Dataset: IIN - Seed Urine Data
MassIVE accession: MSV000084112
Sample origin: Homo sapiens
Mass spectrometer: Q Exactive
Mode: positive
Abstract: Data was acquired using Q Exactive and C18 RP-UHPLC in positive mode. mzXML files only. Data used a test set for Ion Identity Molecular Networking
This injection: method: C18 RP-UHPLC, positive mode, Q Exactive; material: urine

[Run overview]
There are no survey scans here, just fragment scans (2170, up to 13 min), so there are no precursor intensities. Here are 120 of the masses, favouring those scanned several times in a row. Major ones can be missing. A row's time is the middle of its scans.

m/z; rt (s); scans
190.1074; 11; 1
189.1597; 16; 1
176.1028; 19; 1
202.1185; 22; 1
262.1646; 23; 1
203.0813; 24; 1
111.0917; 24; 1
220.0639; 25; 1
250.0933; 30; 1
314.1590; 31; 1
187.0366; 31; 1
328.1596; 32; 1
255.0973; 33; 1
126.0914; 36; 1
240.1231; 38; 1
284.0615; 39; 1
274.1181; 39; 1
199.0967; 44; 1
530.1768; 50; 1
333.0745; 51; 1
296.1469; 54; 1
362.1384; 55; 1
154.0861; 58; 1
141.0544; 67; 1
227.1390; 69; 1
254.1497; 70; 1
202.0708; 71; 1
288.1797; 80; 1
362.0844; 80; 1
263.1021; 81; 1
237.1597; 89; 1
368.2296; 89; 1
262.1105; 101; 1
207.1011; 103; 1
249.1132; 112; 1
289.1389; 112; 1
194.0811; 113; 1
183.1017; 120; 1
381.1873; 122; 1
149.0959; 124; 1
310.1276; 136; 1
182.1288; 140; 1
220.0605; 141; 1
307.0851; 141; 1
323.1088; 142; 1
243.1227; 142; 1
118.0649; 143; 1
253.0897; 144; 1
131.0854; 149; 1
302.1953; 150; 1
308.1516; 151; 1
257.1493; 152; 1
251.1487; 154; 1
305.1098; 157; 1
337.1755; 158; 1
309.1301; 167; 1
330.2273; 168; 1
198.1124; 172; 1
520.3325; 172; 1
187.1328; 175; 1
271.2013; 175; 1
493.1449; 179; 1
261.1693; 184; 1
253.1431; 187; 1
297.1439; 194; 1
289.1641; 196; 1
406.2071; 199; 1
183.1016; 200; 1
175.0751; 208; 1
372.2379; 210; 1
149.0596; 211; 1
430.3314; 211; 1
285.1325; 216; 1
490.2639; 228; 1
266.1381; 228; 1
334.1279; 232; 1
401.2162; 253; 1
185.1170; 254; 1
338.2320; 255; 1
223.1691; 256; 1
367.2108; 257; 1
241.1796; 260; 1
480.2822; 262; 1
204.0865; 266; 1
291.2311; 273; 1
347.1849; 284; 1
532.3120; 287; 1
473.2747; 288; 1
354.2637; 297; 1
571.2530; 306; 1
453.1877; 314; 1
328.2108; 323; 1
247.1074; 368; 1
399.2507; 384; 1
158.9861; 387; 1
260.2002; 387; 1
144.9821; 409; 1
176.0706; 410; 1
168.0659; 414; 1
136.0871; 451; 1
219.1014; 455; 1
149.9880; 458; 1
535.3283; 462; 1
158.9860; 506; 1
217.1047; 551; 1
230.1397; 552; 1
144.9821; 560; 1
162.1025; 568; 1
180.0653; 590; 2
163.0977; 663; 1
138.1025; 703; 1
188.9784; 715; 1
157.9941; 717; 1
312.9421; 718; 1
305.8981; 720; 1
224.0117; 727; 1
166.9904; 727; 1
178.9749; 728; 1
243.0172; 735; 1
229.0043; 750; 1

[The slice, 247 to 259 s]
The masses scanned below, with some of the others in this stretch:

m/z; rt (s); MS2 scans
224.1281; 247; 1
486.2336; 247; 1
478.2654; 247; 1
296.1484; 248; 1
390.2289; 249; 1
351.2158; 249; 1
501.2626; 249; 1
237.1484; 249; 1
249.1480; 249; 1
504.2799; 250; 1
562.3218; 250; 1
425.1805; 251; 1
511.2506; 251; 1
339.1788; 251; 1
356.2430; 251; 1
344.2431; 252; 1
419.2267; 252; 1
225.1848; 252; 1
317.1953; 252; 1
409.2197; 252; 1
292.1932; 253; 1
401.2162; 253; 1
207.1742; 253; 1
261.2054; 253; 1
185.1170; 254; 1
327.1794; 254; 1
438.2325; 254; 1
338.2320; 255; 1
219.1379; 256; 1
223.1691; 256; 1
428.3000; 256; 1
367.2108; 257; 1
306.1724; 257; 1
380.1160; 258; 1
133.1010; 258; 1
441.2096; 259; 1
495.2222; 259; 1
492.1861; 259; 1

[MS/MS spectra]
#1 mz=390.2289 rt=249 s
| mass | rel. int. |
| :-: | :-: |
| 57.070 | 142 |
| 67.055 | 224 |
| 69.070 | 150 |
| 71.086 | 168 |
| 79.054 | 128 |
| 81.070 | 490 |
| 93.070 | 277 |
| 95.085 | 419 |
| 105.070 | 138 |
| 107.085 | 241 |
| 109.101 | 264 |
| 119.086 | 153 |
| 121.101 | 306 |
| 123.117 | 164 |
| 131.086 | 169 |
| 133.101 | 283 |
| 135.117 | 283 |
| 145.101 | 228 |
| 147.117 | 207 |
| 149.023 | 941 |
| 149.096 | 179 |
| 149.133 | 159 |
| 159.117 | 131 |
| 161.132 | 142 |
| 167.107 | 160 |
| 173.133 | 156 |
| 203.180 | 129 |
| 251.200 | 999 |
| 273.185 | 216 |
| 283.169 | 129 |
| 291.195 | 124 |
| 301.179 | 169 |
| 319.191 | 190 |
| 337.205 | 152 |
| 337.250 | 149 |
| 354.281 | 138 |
Low-mass fragments fit 173.133 C13H17+, 161.132 C12H17+, 159.117 C12H15+, 149.133 C11H17+, 149.096 C10H13O+, 147.117 C11H15+, 145.101 C11H13+, 135.117 C10H15+, 133.101 C10H13+, 131.086 C10H11+, 123.117 C9H15+, 121.101 C9H13+, 119.086 C9H11+, 109.101 C8H13+, 107.085 C8H11+, 105.070 C8H9+, 95.085 C7H11+, 93.070 C7H9+, 81.070 C6H9+, 79.054 C6H7+, 71.086 C5H11+, 69.070 C5H9+, 67.055 C5H7+, 57.070 C4H9+. Candidate ion formulas, none certain: C22H32NO5+ 0.30.

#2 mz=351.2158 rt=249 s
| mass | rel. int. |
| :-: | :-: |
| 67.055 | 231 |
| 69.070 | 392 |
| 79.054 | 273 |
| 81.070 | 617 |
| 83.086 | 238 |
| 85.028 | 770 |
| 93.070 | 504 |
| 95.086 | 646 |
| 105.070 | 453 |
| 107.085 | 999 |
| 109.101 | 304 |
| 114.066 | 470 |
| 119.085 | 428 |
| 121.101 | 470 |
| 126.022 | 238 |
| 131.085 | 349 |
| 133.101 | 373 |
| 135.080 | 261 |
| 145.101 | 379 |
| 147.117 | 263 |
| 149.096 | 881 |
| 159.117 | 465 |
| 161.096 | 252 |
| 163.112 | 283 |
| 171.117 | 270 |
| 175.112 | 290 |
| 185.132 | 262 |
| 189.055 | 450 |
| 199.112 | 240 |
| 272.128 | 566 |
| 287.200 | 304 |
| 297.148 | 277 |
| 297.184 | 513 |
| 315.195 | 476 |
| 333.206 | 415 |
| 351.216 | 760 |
Ion C20H31O5+, likely [M+H]+ of C20H30O5; structure open.
Peak assignments:
m/z 351.216 precursor
m/z 333.206 C20H29O4+ loss of H2O
m/z 315.195 C20H27O3+ loss of 2 H2O
m/z 297.184 C20H25O2+ loss of 3 H2O
m/z 287.200 C19H27O2+ loss of CH2O2 + H2O
m/z 189.055 C11H9O3+
m/z 185.132 C14H17+
m/z 175.112 C12H15O+
m/z 171.117 C13H15+
m/z 163.112 C11H15O+
m/z 161.096 C11H13O+
m/z 159.117 C12H15+
m/z 149.096 C10H13O+
m/z 147.117 C11H15+
m/z 145.101 C11H13+
m/z 135.080 C9H11O+
m/z 133.101 C10H13+
m/z 131.085 C10H11+
m/z 121.101 C9H13+
m/z 119.085 C9H11+
m/z 109.101 C8H13+
m/z 107.085 C8H11+
m/z 105.070 C8H9+
m/z 95.086 C7H11+
m/z 93.070 C7H9+
m/z 85.028 C4H5O2+
m/z 83.086 C6H11+
m/z 81.070 C6H9+
m/z 79.054 C6H7+
m/z 69.070 C5H9+
m/z 67.055 C5H7+

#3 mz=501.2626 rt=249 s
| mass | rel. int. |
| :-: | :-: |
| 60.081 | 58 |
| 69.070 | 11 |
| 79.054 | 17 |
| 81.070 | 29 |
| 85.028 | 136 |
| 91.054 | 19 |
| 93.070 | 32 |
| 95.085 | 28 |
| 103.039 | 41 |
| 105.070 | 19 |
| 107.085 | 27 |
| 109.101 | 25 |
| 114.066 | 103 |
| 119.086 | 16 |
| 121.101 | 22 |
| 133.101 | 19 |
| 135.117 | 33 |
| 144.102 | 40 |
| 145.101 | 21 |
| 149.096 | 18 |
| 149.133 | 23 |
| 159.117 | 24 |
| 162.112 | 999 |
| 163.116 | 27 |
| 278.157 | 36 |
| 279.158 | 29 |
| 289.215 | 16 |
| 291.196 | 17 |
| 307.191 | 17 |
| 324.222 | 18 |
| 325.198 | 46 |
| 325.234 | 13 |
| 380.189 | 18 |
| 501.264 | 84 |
Low-mass fragments fit 114.066 C4H8N3O+, 85.028 C4H5O2+, 60.081 C3H10N+. Candidate ion formulas, none certain: C24H41N2O7S+ 0.14.

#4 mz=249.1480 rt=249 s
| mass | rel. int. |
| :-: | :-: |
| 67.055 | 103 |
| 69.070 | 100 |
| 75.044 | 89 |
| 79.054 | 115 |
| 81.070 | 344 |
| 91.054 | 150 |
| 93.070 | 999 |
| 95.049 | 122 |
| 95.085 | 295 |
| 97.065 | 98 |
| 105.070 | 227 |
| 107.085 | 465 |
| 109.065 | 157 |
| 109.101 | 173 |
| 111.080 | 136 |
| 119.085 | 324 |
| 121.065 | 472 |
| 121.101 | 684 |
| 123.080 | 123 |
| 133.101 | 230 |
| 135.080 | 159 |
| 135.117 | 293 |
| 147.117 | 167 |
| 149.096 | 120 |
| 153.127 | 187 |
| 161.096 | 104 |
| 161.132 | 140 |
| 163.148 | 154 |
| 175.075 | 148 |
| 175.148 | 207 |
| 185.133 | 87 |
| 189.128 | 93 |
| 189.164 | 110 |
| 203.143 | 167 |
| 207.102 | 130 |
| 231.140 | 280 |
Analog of 7alpha-Hydroxydehydrocostus lactone (C=C1CCC2(O)C(=C)C(=O)OC2C2C(=C)CCC12); mass difference +2.0157, +H2. So [M+H]+ of C15H20O3. Treat the relationship as a lead only.
Peak assignments:
m/z 203.143 C14H19O+ loss of CH2O2
m/z 189.128 C13H17O+ loss of C2H4O2
m/z 185.133 C14H17+ loss of CH2O2 + H2O
m/z 175.148 C13H19+ loss of C2H2O3
m/z 161.132 C12H17+ loss of C3H4O3
m/z 161.096 C11H13O+ loss of C4H8O2
m/z 149.096 C10H13O+
m/z 147.117 C11H15+
m/z 135.117 C10H15+
m/z 135.080 C9H11O+
m/z 133.101 C10H13+
m/z 123.080 C8H11O+
m/z 121.101 C9H13+
m/z 121.065 C8H9O+
m/z 119.085 C9H11+
m/z 111.080 C7H11O+
m/z 109.101 C8H13+
m/z 109.065 C7H9O+
m/z 107.085 C8H11+
m/z 105.070 C8H9+
m/z 97.065 C6H9O+
m/z 95.085 C7H11+
m/z 95.049 C6H7O+
m/z 93.070 C7H9+
m/z 91.054 C7H7+
m/z 81.070 C6H9+
m/z 79.054 C6H7+
m/z 69.070 C5H9+
m/z 67.055 C5H7+

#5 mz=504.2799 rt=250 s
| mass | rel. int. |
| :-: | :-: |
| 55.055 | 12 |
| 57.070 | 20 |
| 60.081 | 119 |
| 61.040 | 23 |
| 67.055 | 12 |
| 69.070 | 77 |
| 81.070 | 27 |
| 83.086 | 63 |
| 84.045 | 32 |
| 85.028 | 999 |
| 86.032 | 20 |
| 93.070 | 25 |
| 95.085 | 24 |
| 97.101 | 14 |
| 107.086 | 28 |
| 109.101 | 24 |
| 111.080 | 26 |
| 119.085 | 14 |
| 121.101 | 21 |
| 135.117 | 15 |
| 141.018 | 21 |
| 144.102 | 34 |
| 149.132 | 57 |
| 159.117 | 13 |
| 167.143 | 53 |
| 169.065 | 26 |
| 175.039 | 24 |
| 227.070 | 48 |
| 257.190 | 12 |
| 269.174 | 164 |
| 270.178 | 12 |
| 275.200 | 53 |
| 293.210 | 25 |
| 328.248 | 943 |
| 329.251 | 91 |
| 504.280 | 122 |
Best ion formula, uncertain: C24H42NO10+. A better scan would help confirm this.
Peak assignments:
m/z 504.280 precursor
m/z 328.248 C18H34NO4+
m/z 275.200 C18H27O2+
m/z 269.174 C15H25O4+
m/z 227.070 C14H11O3+
m/z 167.143 C11H19O+
m/z 149.132 C11H17+
m/z 85.028 C4H5O2+
m/z 83.086 C6H11+
m/z 69.070 C5H9+
m/z 60.081 C3H10N+

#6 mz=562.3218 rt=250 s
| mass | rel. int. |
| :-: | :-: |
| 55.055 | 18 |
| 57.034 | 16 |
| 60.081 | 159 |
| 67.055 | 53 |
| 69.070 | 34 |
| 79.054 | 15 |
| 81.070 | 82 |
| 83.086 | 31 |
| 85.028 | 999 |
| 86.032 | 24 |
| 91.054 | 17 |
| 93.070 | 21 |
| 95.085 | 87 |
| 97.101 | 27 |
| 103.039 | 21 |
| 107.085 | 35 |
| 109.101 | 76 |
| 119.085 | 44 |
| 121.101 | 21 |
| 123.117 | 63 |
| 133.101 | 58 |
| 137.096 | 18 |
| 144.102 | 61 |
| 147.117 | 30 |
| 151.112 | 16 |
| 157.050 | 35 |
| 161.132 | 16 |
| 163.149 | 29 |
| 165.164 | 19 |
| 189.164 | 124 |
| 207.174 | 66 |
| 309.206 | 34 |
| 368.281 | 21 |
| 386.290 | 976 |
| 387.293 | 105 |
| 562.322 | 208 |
Ion C27H48NO11+, likely [M+H]+ of C27H47NO11; structure open.
Peak assignments:
m/z 562.322 precursor
m/z 386.290 C21H40NO5+
m/z 207.174 C14H23O+
m/z 189.164 C14H21+
m/z 144.102 C7H14NO2+
m/z 133.101 C10H13+
m/z 123.117 C9H15+
m/z 119.085 C9H11+
m/z 109.101 C8H13+
m/z 95.085 C7H11+
m/z 85.028 C4H5O2+
m/z 81.070 C6H9+
m/z 67.055 C5H7+
m/z 60.081 C3H10N+

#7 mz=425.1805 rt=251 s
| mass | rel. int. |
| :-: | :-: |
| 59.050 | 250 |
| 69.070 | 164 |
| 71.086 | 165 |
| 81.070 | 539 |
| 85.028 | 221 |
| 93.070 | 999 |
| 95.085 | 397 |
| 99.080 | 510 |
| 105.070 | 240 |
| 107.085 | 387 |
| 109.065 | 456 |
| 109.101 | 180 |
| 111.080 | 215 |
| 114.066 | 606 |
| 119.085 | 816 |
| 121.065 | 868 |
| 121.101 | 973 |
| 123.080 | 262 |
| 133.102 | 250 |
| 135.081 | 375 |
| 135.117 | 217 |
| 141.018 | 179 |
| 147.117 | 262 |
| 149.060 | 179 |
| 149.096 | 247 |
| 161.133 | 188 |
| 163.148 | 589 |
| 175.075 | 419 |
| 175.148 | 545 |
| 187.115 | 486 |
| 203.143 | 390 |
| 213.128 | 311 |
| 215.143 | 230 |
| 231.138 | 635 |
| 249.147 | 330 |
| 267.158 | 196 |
Best ion formula, uncertain: C21H29O9+.
Peak assignments:
m/z 267.158 C15H23O4+
m/z 249.147 C15H21O3+
m/z 231.138 C15H19O2+
m/z 215.143 C15H19O+
m/z 213.128 C15H17O+
m/z 203.143 C14H19O+
m/z 175.148 C13H19+
m/z 175.075 C11H11O2+
m/z 163.148 C12H19+
m/z 161.133 C12H17+
m/z 149.096 C10H13O+
m/z 149.060 C9H9O2+
m/z 147.117 C11H15+
m/z 141.018 C6H5O4+
m/z 135.117 C10H15+
m/z 135.081 C9H11O+
m/z 133.102 C10H13+
m/z 123.080 C8H11O+
m/z 121.101 C9H13+
m/z 121.065 C8H9O+
m/z 119.085 C9H11+
m/z 111.080 C7H11O+
m/z 109.101 C8H13+
m/z 109.065 C7H9O+
m/z 107.085 C8H11+
m/z 105.070 C8H9+
m/z 99.080 C6H11O+
m/z 95.085 C7H11+
m/z 93.070 C7H9+
m/z 85.028 C4H5O2+
m/z 81.070 C6H9+
m/z 71.086 C5H11+
m/z 69.070 C5H9+
m/z 59.050 C3H7O+

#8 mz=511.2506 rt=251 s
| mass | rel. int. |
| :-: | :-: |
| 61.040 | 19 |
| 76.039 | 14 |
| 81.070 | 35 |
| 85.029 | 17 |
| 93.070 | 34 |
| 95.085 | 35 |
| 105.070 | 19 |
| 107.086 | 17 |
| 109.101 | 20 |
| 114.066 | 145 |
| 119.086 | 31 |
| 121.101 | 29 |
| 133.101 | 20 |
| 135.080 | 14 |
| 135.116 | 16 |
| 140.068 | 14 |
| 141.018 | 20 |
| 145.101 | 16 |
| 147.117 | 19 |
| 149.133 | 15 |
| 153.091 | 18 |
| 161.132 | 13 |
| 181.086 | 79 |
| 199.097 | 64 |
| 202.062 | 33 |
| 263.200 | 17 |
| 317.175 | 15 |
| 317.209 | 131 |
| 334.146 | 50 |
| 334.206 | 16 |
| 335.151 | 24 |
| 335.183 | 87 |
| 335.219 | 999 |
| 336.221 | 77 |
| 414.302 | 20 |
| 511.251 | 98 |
Ion C24H40NaO10+, likely [M+Na]+ of C24H40O10; structure open.
Peak assignments:
m/z 511.251 precursor
m/z 335.219 C18H32NaO4+
m/z 335.183 C17H28NaO5+
m/z 317.209 C18H30NaO3+
m/z 199.097 C10H15O4+
m/z 181.086 C10H13O3+

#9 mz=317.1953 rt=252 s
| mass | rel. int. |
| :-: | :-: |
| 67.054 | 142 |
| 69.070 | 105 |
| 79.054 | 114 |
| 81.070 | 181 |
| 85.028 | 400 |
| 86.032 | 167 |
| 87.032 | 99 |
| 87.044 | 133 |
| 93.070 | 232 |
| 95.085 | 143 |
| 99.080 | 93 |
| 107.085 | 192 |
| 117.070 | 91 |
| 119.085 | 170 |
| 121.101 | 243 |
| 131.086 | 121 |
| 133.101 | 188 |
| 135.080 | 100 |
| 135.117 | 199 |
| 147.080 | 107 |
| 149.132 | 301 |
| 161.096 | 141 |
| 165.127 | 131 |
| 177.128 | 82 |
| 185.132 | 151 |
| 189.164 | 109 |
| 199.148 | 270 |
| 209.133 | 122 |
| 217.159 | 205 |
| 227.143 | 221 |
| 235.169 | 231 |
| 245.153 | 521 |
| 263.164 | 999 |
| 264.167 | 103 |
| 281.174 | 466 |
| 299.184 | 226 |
Ion C16H29O6+, likely [M+H]+ of C16H28O6; structure open.
Peak assignments:
m/z 299.184 C16H27O5+ loss of H2O
m/z 281.174 C16H25O4+ loss of 2 H2O
m/z 263.164 C16H23O3+ loss of 3 H2O
m/z 245.153 C16H21O2+
m/z 235.169 C15H23O2+
m/z 227.143 C16H19O+
m/z 217.159 C15H21O+
m/z 199.148 C15H19+
m/z 189.164 C14H21+
m/z 185.132 C14H17+
m/z 165.127 C11H17O+
m/z 161.096 C11H13O+
m/z 149.132 C11H17+
m/z 147.080 C10H11O+
m/z 135.117 C10H15+
m/z 135.080 C9H11O+
m/z 133.101 C10H13+
m/z 131.086 C10H11+
m/z 121.101 C9H13+
m/z 119.085 C9H11+
m/z 117.070 C9H9+
m/z 107.085 C8H11+
m/z 99.080 C6H11O+
m/z 95.085 C7H11+
m/z 93.070 C7H9+
m/z 87.044 C4H7O2+
m/z 85.028 C4H5O2+
m/z 81.070 C6H9+
m/z 79.054 C6H7+
m/z 69.070 C5H9+
m/z 67.054 C5H7+

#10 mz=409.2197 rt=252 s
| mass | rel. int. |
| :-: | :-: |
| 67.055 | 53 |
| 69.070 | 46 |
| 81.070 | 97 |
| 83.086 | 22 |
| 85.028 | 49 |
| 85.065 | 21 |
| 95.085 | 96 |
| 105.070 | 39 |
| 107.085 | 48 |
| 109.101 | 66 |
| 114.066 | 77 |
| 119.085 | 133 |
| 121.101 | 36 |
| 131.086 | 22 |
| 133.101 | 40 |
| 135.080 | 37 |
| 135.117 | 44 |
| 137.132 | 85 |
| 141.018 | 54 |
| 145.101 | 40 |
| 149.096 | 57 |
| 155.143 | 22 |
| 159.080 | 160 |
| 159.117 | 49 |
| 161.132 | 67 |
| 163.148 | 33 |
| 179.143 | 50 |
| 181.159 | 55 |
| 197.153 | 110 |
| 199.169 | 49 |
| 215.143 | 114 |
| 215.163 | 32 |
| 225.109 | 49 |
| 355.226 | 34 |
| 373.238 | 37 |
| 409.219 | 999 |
Best ion formula, uncertain: C20H34NaO7+. Another ion of the same compound would help confirm this.
Peak assignments:
m/z 409.219 precursor
m/z 225.109 C10H18NaO4+
m/z 215.163 C12H23O3+
m/z 215.143 C15H19O+
m/z 199.169 C12H23O2+
m/z 197.153 C12H21O2+
m/z 181.159 C12H21O+
m/z 179.143 C12H19O+
m/z 163.148 C12H19+
m/z 161.132 C12H17+
m/z 159.117 C12H15+
m/z 159.080 C11H11O+
m/z 155.143 C10H19O+
m/z 149.096 C10H13O+
m/z 145.101 C11H13+
m/z 141.018 C6H5O4+
m/z 137.132 C10H17+
m/z 135.117 C10H15+
m/z 135.080 C9H11O+
m/z 133.101 C10H13+
m/z 131.086 C10H11+
m/z 121.101 C9H13+
m/z 119.085 C9H11+
m/z 109.101 C8H13+
m/z 107.085 C8H11+
m/z 105.070 C8H9+
m/z 95.085 C7H11+
m/z 85.065 C5H9O+
m/z 85.028 C4H5O2+
m/z 83.086 C6H11+
m/z 81.070 C6H9+
m/z 69.070 C5H9+
m/z 67.055 C5H7+

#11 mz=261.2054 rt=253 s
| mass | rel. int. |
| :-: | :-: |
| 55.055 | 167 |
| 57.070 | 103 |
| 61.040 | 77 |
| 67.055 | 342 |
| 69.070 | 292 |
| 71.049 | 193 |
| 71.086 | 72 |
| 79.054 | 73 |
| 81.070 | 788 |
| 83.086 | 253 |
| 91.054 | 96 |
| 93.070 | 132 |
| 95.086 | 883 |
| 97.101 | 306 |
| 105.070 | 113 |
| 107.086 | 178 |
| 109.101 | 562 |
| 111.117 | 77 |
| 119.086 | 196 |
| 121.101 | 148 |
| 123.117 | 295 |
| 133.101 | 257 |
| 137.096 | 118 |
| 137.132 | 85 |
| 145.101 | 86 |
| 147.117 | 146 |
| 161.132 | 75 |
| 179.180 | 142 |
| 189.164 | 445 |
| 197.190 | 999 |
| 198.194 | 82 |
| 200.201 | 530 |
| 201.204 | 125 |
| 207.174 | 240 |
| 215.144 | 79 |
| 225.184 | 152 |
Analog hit: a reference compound | CC1CCC2(CO)C(C(=O)O)=CCCC2C1(C)CCC(CO)CCO | [M+H-H2O]+ | delta -76.0313 | -C6H4. Ion formula C14H29O4+. The scaffold is a hypothesis.
Peak assignments:
m/z 225.184 C14H25O2+ loss of 2 H2O
m/z 207.174 C14H23O+ loss of 3 H2O
m/z 197.190 C13H25O+ loss of CH2O2 + H2O
m/z 189.164 C14H21+
m/z 179.180 C13H23+
m/z 161.132 C12H17+
m/z 147.117 C11H15+
m/z 145.101 C11H13+
m/z 137.132 C10H17+
m/z 133.101 C10H13+
m/z 123.117 C9H15+
m/z 121.101 C9H13+
m/z 119.086 C9H11+
m/z 111.117 C8H15+
m/z 109.101 C8H13+
m/z 107.086 C8H11+
m/z 105.070 C8H9+
m/z 97.101 C7H13+
m/z 95.086 C7H11+
m/z 93.070 C7H9+
m/z 91.054 C7H7+
m/z 83.086 C6H11+
m/z 81.070 C6H9+
m/z 79.054 C6H7+
m/z 71.086 C5H11+
m/z 69.070 C5H9+
m/z 67.055 C5H7+
m/z 57.070 C4H9+
m/z 55.055 C4H7+

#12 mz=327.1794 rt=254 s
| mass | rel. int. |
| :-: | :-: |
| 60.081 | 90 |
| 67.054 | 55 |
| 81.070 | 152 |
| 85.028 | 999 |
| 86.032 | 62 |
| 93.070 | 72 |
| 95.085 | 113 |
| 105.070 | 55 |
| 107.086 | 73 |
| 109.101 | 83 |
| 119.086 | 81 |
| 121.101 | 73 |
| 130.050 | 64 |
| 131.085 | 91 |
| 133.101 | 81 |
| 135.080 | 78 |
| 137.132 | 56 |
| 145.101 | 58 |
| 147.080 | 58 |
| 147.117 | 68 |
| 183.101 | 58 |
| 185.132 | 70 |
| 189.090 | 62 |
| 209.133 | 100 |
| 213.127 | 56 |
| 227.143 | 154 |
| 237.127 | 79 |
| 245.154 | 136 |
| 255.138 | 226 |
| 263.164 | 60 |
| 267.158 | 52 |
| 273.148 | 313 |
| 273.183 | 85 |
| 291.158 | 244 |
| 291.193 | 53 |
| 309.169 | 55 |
Composition C17H27O6+; not identified further.
Peak assignments:
m/z 309.169 C17H25O5+ loss of H2O
m/z 291.158 C17H23O4+ loss of 2 H2O
m/z 273.148 C17H21O3+ loss of 3 H2O
m/z 267.158 C15H23O4+ loss of C2H4O2
m/z 263.164 C16H23O3+ loss of CH2O2 + H2O
m/z 255.138 C17H19O2+
m/z 245.154 C16H21O2+
m/z 237.127 C17H17O+
m/z 227.143 C16H19O+
m/z 213.127 C15H17O+
m/z 209.133 C16H17+
m/z 185.132 C14H17+
m/z 183.101 C10H15O3+
m/z 147.117 C11H15+
m/z 147.080 C10H11O+
m/z 145.101 C11H13+
m/z 137.132 C10H17+
m/z 135.080 C9H11O+
m/z 133.101 C10H13+
m/z 131.085 C10H11+
m/z 121.101 C9H13+
m/z 119.086 C9H11+
m/z 109.101 C8H13+
m/z 107.086 C8H11+
m/z 105.070 C8H9+
m/z 95.085 C7H11+
m/z 93.070 C7H9+
m/z 85.028 C4H5O2+
m/z 81.070 C6H9+
m/z 67.054 C5H7+

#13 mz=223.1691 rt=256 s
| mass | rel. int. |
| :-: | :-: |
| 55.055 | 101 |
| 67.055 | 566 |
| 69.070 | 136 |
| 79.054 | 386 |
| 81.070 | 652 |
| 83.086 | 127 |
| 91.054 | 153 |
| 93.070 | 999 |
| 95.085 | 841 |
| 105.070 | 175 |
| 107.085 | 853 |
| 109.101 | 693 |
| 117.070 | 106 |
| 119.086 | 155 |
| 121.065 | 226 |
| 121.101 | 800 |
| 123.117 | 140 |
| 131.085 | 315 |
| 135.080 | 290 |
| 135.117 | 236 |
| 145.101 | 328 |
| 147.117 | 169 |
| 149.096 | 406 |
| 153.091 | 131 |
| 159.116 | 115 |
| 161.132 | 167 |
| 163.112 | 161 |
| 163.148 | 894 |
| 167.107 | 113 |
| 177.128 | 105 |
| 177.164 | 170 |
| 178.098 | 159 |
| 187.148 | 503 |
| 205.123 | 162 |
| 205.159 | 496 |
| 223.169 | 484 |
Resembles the [M+H-H2O]+ spectrum of 5-hydroxyculmorin (CC1(C)C(O)CCC2(C)C3C(O)CC2(C)C(O)C31, m/z 237.1849); the precursor differs by -CH2. Ion formula C14H23O2+. Treat the relationship as a lead only.
Peak assignments:
m/z 223.169 precursor
m/z 205.159 C14H21O+ loss of H2O
m/z 187.148 C14H19+ loss of 2 H2O
m/z 177.164 C13H21+ loss of CH2O2
m/z 163.148 C12H19+ loss of C2H4O2
m/z 163.112 C11H15O+ loss of C3H8O
m/z 161.132 C12H17+ loss of C2H6O2
m/z 159.116 C12H15+
m/z 149.096 C10H13O+ loss of C4H10O
m/z 147.117 C11H15+ loss of C3H8O2
m/z 145.101 C11H13+
m/z 135.117 C10H15+ loss of C4H8O2
m/z 135.080 C9H11O+ loss of C5H12O
m/z 123.117 C9H15+
m/z 121.101 C9H13+
m/z 121.065 C8H9O+
m/z 119.086 C9H11+
m/z 117.070 C9H9+
m/z 109.101 C8H13+
m/z 107.085 C8H11+
m/z 105.070 C8H9+
m/z 95.085 C7H11+
m/z 93.070 C7H9+
m/z 91.054 C7H7+
m/z 83.086 C6H11+
m/z 81.070 C6H9+
m/z 79.054 C6H7+
m/z 69.070 C5H9+
m/z 67.055 C5H7+
m/z 55.055 C4H7+

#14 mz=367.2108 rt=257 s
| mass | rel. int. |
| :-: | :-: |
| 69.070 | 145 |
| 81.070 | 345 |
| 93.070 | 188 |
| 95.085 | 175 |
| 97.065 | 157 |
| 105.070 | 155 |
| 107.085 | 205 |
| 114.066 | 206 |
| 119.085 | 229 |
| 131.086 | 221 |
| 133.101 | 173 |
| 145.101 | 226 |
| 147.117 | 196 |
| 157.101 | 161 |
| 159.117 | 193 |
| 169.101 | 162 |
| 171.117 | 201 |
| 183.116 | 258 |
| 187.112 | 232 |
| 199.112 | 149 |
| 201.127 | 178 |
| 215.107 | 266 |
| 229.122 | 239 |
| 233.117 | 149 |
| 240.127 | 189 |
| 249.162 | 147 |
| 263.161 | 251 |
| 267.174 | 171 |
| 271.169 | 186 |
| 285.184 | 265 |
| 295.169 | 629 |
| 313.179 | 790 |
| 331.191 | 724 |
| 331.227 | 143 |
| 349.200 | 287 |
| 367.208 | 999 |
Mass differences fit H2O to 349.200, 2 H2O to 331.191, 3 H2O to 313.179. Low-mass fragments fit 171.117 C13H15+, 169.101 C13H13+, 159.117 C12H15+, 157.101 C12H13+, 147.117 C11H15+, 145.101 C11H13+, 133.101 C10H13+, 131.086 C10H11+, 119.085 C9H11+, 114.066 C4H8N3O+, 107.085 C8H11+, 105.070 C8H9+, 95.085 C7H11+, 93.070 C7H9+, 81.070 C6H9+, 69.070 C5H9+.

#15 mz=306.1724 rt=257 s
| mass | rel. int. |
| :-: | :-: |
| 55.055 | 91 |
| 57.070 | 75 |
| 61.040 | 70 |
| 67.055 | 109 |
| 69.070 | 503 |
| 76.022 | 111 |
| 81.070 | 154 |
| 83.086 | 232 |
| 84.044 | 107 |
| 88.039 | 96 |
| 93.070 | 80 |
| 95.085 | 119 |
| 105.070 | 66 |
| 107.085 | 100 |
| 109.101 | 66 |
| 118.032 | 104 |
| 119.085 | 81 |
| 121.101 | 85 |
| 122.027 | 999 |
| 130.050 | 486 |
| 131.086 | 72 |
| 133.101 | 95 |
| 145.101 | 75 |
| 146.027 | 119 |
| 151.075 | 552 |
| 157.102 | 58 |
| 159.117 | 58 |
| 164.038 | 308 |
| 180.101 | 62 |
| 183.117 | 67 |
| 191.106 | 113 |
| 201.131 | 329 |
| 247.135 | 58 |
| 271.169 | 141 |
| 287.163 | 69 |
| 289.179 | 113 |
Candidate ion formulas, none certain: C14H28NO4S+ 0.85. The first would be C14H27NO4S as [M+H]+. Assuming C14H28NO4S+: assigned ions: 201.131 C11H21OS+, 191.106 C12H15O2+, 164.038 C5H10NO3S+, 159.117 C12H15+, 157.102 C12H13+, 151.075 C9H11O2+, 146.027 C5H8NO2S+, 145.101 C11H13+, 133.101 C10H13+, 131.086 C10H11+, 130.050 C5H8NO3+, 122.027 C3H8NO2S+, 121.101 C9H13+, 119.085 C9H11+, 118.032 C4H8NOS+, 109.101 C8H13+, 107.085 C8H11+, 105.070 C8H9+, 95.085 C7H11+, 93.070 C7H9+, 88.039 C3H6NO2+, 84.044 C4H6NO+, 83.086 C6H11+, 81.070 C6H9+, 76.022 C2H6NS+, 69.070 C5H9+, 67.055 C5H7+, 57.070 C4H9+, 55.055 C4H7+.

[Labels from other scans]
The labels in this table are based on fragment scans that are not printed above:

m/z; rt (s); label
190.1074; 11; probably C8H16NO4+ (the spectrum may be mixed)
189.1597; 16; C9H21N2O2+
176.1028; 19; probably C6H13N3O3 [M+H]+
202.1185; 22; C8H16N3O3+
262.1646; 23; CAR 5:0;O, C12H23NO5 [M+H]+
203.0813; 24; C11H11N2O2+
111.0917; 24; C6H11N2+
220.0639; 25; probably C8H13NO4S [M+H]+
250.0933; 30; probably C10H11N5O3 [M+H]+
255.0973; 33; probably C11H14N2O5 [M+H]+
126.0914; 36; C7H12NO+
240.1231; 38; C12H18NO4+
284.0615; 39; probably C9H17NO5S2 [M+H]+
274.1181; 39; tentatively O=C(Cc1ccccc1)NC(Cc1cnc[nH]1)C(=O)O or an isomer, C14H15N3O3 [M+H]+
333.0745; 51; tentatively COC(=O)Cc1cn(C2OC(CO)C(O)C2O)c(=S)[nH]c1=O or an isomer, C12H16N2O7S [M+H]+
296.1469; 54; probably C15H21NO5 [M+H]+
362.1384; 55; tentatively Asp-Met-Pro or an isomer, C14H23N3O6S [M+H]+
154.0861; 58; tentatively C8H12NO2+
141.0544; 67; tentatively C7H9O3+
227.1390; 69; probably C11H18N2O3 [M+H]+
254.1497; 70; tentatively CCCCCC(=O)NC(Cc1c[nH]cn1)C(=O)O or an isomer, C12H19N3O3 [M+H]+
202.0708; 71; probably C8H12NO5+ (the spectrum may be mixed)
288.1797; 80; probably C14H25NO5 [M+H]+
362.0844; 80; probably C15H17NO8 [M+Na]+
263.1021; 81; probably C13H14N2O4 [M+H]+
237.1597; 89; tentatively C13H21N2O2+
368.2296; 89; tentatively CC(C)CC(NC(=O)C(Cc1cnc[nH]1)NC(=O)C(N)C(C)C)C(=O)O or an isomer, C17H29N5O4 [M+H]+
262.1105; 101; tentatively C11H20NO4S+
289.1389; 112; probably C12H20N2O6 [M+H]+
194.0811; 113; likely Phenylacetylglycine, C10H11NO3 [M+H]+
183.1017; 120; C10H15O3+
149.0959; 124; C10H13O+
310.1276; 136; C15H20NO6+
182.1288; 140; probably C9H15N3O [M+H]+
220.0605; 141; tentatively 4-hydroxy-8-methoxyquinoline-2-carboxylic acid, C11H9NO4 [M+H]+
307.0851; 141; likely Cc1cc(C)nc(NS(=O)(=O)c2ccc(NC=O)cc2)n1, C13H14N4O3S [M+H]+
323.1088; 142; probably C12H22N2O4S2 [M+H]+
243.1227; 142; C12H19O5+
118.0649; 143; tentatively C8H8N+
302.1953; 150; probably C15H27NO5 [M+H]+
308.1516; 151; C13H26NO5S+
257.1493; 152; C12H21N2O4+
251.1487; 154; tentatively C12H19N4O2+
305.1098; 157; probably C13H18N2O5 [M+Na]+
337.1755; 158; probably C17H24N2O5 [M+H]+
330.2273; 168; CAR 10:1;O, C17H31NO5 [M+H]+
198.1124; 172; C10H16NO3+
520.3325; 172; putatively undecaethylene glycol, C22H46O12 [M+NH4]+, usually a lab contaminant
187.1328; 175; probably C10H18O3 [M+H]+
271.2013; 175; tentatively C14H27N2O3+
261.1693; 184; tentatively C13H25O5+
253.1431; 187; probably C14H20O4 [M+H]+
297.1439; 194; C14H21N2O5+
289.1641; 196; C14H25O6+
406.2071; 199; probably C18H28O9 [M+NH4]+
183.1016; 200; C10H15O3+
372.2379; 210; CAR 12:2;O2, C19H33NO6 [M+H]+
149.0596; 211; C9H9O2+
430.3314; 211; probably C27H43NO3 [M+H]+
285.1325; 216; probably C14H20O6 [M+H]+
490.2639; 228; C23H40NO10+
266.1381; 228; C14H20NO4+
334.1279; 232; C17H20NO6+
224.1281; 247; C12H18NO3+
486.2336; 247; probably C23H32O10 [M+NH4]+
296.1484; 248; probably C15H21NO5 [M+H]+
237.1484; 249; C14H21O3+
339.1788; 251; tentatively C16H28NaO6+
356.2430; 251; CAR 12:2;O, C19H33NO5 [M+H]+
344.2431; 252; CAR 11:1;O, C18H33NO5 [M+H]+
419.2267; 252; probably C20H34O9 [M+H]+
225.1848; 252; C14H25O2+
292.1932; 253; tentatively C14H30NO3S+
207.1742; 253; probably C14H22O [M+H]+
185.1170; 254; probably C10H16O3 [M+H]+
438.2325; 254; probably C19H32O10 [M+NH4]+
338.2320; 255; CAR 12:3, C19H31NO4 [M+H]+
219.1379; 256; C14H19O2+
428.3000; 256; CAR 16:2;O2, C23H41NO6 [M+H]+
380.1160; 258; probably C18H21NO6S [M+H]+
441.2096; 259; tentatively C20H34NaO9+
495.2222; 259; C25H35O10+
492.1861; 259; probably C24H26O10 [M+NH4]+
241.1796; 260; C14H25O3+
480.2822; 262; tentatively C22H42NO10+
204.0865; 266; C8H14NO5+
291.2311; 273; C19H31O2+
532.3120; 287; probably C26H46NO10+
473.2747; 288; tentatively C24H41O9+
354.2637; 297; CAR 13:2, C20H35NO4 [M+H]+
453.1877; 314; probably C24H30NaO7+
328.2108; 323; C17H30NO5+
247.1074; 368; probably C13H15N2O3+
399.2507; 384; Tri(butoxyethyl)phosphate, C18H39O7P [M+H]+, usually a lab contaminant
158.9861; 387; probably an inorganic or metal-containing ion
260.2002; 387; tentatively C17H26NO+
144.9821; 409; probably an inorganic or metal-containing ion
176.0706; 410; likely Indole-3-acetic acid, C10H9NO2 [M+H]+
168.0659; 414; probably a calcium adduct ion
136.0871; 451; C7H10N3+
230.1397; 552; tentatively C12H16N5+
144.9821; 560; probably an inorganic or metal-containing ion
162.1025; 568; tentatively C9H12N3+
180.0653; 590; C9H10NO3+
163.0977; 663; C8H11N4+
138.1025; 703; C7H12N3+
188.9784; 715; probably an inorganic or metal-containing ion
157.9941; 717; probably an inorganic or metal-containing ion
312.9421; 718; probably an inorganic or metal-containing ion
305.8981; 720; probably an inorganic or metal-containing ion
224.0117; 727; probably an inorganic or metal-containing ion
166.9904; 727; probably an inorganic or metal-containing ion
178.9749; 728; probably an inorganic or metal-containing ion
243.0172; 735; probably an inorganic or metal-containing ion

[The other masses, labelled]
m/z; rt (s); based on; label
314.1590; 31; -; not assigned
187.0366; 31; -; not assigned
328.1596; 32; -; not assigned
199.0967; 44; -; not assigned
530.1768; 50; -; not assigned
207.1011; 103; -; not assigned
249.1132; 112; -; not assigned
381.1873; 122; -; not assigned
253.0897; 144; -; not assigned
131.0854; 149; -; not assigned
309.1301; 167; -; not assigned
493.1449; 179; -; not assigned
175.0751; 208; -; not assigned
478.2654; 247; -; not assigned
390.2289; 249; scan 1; not assigned
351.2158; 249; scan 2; probably C20H30O5 [M+H]+
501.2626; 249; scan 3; not assigned
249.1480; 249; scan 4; probably C15H20O3 [M+H]+
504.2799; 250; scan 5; tentatively C24H42NO10+
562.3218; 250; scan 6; probably C27H47NO11 [M+H]+
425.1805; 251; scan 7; tentatively C21H29O9+
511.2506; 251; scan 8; probably C24H40O10 [M+Na]+
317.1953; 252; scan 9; probably C16H28O6 [M+H]+
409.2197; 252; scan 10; tentatively C20H34NaO7+
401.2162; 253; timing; probably [M+H-H2O]+ of the molecule that gives 419.2267 (C20H34O9)
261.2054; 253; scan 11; C14H29O4+
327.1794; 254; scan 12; C17H27O6+
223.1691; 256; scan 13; C14H23O2+
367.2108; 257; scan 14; not assigned
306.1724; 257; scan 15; not assigned
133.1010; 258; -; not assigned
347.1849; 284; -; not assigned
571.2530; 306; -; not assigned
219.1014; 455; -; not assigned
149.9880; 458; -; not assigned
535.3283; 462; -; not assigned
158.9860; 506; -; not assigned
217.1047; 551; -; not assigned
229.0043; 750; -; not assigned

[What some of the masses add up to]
- At 252 s, 2 masses probably come from one molecule, C20H34O9: 419.2267 [M+H]+ and 401.2162 [M+H-H2O]+.